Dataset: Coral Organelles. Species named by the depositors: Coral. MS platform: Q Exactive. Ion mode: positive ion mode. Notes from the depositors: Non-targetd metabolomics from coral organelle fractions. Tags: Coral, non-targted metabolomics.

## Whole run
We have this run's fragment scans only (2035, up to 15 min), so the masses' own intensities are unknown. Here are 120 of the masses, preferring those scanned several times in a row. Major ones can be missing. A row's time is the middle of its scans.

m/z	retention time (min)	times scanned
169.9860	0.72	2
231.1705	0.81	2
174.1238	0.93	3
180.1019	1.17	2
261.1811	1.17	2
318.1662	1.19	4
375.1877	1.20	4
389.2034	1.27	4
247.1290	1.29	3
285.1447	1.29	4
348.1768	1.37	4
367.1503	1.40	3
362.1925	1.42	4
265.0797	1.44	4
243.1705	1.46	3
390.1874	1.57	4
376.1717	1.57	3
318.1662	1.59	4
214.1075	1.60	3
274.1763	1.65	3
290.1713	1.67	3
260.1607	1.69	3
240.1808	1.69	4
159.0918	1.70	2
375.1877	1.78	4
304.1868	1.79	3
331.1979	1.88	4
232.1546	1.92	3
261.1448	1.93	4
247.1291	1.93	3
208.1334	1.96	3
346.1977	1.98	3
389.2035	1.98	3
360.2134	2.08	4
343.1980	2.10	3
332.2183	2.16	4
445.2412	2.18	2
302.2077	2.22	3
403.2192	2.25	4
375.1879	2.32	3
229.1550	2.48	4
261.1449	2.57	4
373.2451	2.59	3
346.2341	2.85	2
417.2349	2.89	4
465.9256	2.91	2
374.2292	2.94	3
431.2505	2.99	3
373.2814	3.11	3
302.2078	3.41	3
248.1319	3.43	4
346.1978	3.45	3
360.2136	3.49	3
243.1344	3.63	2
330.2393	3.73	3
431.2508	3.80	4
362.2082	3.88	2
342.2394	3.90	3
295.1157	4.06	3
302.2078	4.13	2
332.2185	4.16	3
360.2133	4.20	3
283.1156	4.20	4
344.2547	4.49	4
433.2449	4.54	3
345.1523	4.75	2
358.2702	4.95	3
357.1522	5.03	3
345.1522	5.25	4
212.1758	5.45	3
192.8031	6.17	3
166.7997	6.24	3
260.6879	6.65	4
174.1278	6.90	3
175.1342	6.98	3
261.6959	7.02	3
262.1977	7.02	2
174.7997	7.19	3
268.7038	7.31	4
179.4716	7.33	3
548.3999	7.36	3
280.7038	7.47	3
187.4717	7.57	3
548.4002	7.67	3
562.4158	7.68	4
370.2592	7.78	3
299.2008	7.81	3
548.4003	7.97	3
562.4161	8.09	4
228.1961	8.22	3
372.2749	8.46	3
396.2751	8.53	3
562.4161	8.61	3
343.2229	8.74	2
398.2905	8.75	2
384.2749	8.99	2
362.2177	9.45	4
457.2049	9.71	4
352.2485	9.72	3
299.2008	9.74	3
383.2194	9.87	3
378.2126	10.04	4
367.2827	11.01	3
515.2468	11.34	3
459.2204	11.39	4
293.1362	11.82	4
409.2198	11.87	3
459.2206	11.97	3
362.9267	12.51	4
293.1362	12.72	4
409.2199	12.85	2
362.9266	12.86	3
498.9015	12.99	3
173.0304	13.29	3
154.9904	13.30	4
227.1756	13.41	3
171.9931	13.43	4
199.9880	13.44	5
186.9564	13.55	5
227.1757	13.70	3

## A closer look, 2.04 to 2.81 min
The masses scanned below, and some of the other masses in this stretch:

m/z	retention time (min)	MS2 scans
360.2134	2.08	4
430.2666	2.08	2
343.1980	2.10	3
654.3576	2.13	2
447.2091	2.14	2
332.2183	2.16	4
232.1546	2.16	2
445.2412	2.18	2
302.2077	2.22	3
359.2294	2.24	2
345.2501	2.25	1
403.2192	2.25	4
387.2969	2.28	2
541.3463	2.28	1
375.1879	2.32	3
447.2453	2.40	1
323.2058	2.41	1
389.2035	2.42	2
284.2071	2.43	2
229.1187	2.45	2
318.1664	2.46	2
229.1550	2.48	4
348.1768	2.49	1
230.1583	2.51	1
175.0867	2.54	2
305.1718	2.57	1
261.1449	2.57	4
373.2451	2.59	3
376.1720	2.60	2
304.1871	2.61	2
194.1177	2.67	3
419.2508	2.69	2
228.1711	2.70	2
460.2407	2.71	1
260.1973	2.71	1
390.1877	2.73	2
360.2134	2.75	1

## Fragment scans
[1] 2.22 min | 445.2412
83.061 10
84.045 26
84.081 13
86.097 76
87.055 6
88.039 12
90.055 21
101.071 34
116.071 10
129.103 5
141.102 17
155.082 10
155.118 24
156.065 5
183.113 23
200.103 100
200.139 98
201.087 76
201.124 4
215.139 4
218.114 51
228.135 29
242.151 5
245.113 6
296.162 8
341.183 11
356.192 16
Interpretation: C18H33N6O7+; most likely C18H32N6O7 as [M+H]+. No structure assigned. Likely class: Polypeptides.

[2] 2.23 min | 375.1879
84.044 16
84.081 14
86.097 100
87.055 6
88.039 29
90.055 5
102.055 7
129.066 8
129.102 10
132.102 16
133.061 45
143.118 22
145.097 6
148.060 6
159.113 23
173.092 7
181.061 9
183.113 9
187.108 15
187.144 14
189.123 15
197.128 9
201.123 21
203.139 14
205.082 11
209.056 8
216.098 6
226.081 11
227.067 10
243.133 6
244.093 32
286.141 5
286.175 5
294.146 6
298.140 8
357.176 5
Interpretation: Tentatively Asp-Gln-Ile, CCC(C)C(NC(=O)C(CCC(N)=O)NC(=O)C(N)CC(=O)O)C(=O)O or a related isomer (C15H26N4O7, [M+H]+).

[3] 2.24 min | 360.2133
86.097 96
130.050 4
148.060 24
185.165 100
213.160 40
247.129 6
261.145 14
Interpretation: C16H30N3O6+; most likely C16H29N3O6 as [M+H]+. No structure assigned.
Possible structures for C16H29N3O6 [M+H]+ (probability): Leu-Val-Glu, CC(C)CC(N)C(=O)NC(C(=O)NC(CCC(=O)O)C(=O)O)C(C)C, p=18%; Ile-Val-Glu, CCC(C)C(N)C(=O)NC(C(=O)NC(CCC(=O)O)C(=O)O)C(C)C, p=9%; Val-Leu-Glu, CC(C)CC(NC(=O)C(N)C(C)C)C(=O)NC(CCC(=O)O)C(=O)O, p=4%; other, p=69%

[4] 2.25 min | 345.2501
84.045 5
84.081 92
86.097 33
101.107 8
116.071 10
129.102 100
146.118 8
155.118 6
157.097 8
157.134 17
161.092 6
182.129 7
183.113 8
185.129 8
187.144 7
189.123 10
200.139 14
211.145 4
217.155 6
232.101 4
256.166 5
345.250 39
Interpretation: C16H33N4O4+; most likely C16H32N4O4 as [M+H]+. No structure assigned.

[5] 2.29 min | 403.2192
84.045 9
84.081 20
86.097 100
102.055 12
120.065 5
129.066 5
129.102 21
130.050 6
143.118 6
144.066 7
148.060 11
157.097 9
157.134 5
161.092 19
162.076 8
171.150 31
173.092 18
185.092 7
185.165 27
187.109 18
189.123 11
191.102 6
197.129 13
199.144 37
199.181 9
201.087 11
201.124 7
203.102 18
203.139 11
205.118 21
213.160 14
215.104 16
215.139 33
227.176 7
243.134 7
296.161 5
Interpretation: C17H31N4O7+; most likely C17H30N4O7 as [M+H]+. No structure assigned.

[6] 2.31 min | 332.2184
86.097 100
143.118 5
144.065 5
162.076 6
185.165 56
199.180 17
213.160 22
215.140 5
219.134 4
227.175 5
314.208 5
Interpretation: Tentatively Leu-Val-Thr, CC(C)CC(N)C(=O)NC(C(=O)NC(C(=O)O)C(C)O)C(C)C or a related isomer (C15H29N3O5, [M+H]+). Likely class: Polypeptides.
Possible structures for C15H29N3O5 [M+H]+ (probability): Leu-Val-Thr, CC(C)CC(N)C(=O)NC(C(=O)NC(C(=O)O)C(C)O)C(C)C, p=9%; Val-Leu-Thr, CC(C)CC(NC(=O)C(N)C(C)C)C(=O)NC(C(=O)O)C(C)O, p=5%; Ile-Val-Thr, CCC(C)C(N)C(=O)NC(C(=O)NC(C(=O)O)C(C)O)C(C)C, p=4%; other, p=82%

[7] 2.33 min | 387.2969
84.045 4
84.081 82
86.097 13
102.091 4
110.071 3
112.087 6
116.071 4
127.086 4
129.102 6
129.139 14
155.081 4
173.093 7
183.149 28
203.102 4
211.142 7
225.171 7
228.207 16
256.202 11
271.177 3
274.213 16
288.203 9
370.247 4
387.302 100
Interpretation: Small ions: 173.093 C7H13N2O3+, 129.139 C7H17N2+, 112.087 C5H10N3+, 86.097 C5H12N+, 84.081 C5H10N+. Often a marker: 86.097 (leucine or isoleucine immonium), 84.081 (lysine or pipecolate immonium); isomers are possible. Ranked ion formulas (unconfirmed): C19H39N4O4+ 0.51. Top candidate: [M+H]+ of C19H38N4O4. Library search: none.

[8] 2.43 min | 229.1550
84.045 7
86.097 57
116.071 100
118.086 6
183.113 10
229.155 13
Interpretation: Tentatively H-Ile-Pro-OH, CCC(C)C(N)C(=O)N1CCCC1C(=O)O or a related isomer (C11H20N2O3, [M+H]+).
Possible structures for C11H20N2O3 [M+H]+ (probability): H-Ile-Pro-OH, CCC(C)C(N)C(=O)N1CCCC1C(=O)O, p=18%; Leucylproline, CC(C)CC(N)C(=O)N1CCCC1C(=O)O, p=14%; other, p=68%

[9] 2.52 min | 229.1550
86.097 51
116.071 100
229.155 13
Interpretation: Tentatively H-Ile-Pro-OH, CCC(C)C(N)C(=O)N1CCCC1C(=O)O or a related isomer (C11H20N2O3, [M+H]+). Likely class: Carboxylic acids and derivatives.
Possible structures for C11H20N2O3 [M+H]+ (probability): H-Ile-Pro-OH, CCC(C)C(N)C(=O)N1CCCC1C(=O)O, p=18%; Leucylproline, CC(C)CC(N)C(=O)N1CCCC1C(=O)O, p=14%; other, p=68%

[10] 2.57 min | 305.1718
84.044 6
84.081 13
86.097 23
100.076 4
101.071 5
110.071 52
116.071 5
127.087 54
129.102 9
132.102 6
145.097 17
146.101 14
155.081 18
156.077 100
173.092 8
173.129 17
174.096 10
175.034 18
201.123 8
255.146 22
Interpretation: Neutral losses: C5H8O4 to 173.129. Small ions: 156.077 C6H10N3O2+, 155.081 C7H11N2O2+, 127.087 C6H11N2O+, 110.071 C5H8N3+, 86.097 C5H12N+. Often a marker: 110.071 (histidine immonium), 86.097 (leucine or isoleucine immonium); isomers are possible. Formula: undetermined. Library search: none.

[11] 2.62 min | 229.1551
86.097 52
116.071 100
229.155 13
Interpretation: Tentatively H-Ile-Pro-OH, CCC(C)C(N)C(=O)N1CCCC1C(=O)O or a related isomer (C11H20N2O3, [M+H]+).
Possible structures for C11H20N2O3 [M+H]+ (probability): H-Ile-Pro-OH, CCC(C)C(N)C(=O)N1CCCC1C(=O)O, p=42%; Leucylproline, CC(C)CC(N)C(=O)N1CCCC1C(=O)O, p=9%; other, p=49%

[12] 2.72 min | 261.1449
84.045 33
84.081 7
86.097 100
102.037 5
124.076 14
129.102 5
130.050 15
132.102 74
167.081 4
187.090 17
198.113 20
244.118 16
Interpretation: Composition C11H21N2O5+; not identified further. Likely class: Carboxylic acids and derivatives. May be an in-source fragment.

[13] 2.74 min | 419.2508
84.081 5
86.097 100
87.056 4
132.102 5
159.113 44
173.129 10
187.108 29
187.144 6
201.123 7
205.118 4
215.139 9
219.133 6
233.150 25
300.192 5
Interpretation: C18H35N4O7+; most likely C18H34N4O7 as [M+H]+. No structure assigned. Likely class: Polypeptides. This scan alone may not settle the call.

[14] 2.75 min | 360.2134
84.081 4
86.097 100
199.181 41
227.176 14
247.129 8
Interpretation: C16H30N3O6+; most likely C16H29N3O6 as [M+H]+. No structure assigned.
Possible structures for C16H29N3O6 [M+H]+ (probability): Ile-Ile-Asp, CCC(C)C(N)C(=O)NC(C(=O)NC(CC(=O)O)C(=O)O)C(C)CC, p=11%; Ile-Leu-Asp, CCC(C)C(N)C(=O)NC(CC(C)C)C(=O)NC(CC(=O)O)C(=O)O, p=9%; Leu-Ile-Asp, CCC(C)C(NC(=O)C(N)CC(C)C)C(=O)NC(CC(=O)O)C(=O)O, p=8%; Leu-Leu-Asp, CC(C)CC(N)C(=O)NC(CC(C)C)C(=O)NC(CC(=O)O)C(=O)O, p=6%; other, p=66%

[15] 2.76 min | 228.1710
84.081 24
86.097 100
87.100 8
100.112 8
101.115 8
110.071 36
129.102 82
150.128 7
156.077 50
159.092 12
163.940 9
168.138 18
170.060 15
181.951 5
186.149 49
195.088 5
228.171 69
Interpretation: Tentative composition C11H22N3O2+. This scan alone may not settle the call.

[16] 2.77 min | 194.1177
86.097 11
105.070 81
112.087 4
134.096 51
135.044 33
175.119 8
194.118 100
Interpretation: C11H16NO2+; most likely C11H15NO2 as [M+H]+. No structure assigned.
Possible structures for C11H15NO2 [M+H]+ (probability): 3-(2-phenylethylamino)propanoic acid, O=C(O)CCNCCc1ccccc1, p=34%; other, p=66%

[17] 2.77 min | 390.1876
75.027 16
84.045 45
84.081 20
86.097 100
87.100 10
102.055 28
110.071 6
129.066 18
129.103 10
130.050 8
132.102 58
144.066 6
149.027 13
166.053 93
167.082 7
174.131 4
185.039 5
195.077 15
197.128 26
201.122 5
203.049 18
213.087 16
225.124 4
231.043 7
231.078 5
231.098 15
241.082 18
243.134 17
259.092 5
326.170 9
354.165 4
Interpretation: Tentatively Glu-Glu-Leu, CC(C)CC(NC(=O)C(CCC(=O)O)NC(=O)C(N)CCC(=O)O)C(=O)O or a related isomer (C16H27N3O8, [M+H]+). Likely class: Polypeptides.
Possible structures for C16H27N3O8 [M+H]+ (probability): Glu-Glu-Leu, CC(C)CC(NC(=O)C(CCC(=O)O)NC(=O)C(N)CCC(=O)O)C(=O)O, p=34%; Glu-Glu-Ile, CCC(C)C(NC(=O)C(CCC(=O)O)NC(=O)C(N)CCC(=O)O)C(=O)O, p=10%; other, p=56%

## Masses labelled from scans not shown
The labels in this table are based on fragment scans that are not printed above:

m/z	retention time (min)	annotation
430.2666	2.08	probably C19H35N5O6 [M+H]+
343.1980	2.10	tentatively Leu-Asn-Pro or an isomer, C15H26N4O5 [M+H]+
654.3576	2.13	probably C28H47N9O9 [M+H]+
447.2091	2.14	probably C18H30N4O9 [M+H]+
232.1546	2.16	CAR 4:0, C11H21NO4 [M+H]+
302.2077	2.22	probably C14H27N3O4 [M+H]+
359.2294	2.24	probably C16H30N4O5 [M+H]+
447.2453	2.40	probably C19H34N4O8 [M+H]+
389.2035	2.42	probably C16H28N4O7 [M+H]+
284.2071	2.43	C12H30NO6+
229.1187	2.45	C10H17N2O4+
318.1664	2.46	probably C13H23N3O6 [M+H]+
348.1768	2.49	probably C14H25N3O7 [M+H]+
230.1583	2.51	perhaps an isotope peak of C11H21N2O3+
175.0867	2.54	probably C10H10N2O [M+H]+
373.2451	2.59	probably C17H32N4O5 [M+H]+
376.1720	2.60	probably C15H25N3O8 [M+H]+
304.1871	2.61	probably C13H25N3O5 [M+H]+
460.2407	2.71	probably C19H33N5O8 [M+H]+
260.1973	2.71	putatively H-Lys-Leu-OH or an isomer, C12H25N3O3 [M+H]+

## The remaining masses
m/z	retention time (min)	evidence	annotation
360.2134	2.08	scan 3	probably C16H29N3O6 [M+H]+
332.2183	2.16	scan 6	tentatively Leu-Val-Thr or an isomer, C15H29N3O5 [M+H]+
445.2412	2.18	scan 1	probably C18H32N6O7 [M+H]+
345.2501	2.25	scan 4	probably C16H32N4O4 [M+H]+
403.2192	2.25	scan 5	probably C17H30N4O7 [M+H]+
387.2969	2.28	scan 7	not assigned
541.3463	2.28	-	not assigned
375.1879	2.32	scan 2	tentatively Asp-Gln-Ile or an isomer, C15H26N4O7 [M+H]+
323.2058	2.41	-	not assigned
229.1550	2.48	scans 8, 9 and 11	tentatively H-Ile-Pro-OH or an isomer, C11H20N2O3 [M+H]+
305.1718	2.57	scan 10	not assigned
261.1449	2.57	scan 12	C11H21N2O5+
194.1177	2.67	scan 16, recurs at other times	probably C11H15NO2 [M+H]+ (perhaps background, or a peak's tail)
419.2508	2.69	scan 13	probably C18H34N4O7 [M+H]+
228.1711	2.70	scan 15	tentatively C11H22N3O2+
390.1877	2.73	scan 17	tentatively Glu-Glu-Leu or an isomer, C16H27N3O8 [M+H]+
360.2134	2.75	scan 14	probably C16H29N3O6 [M+H]+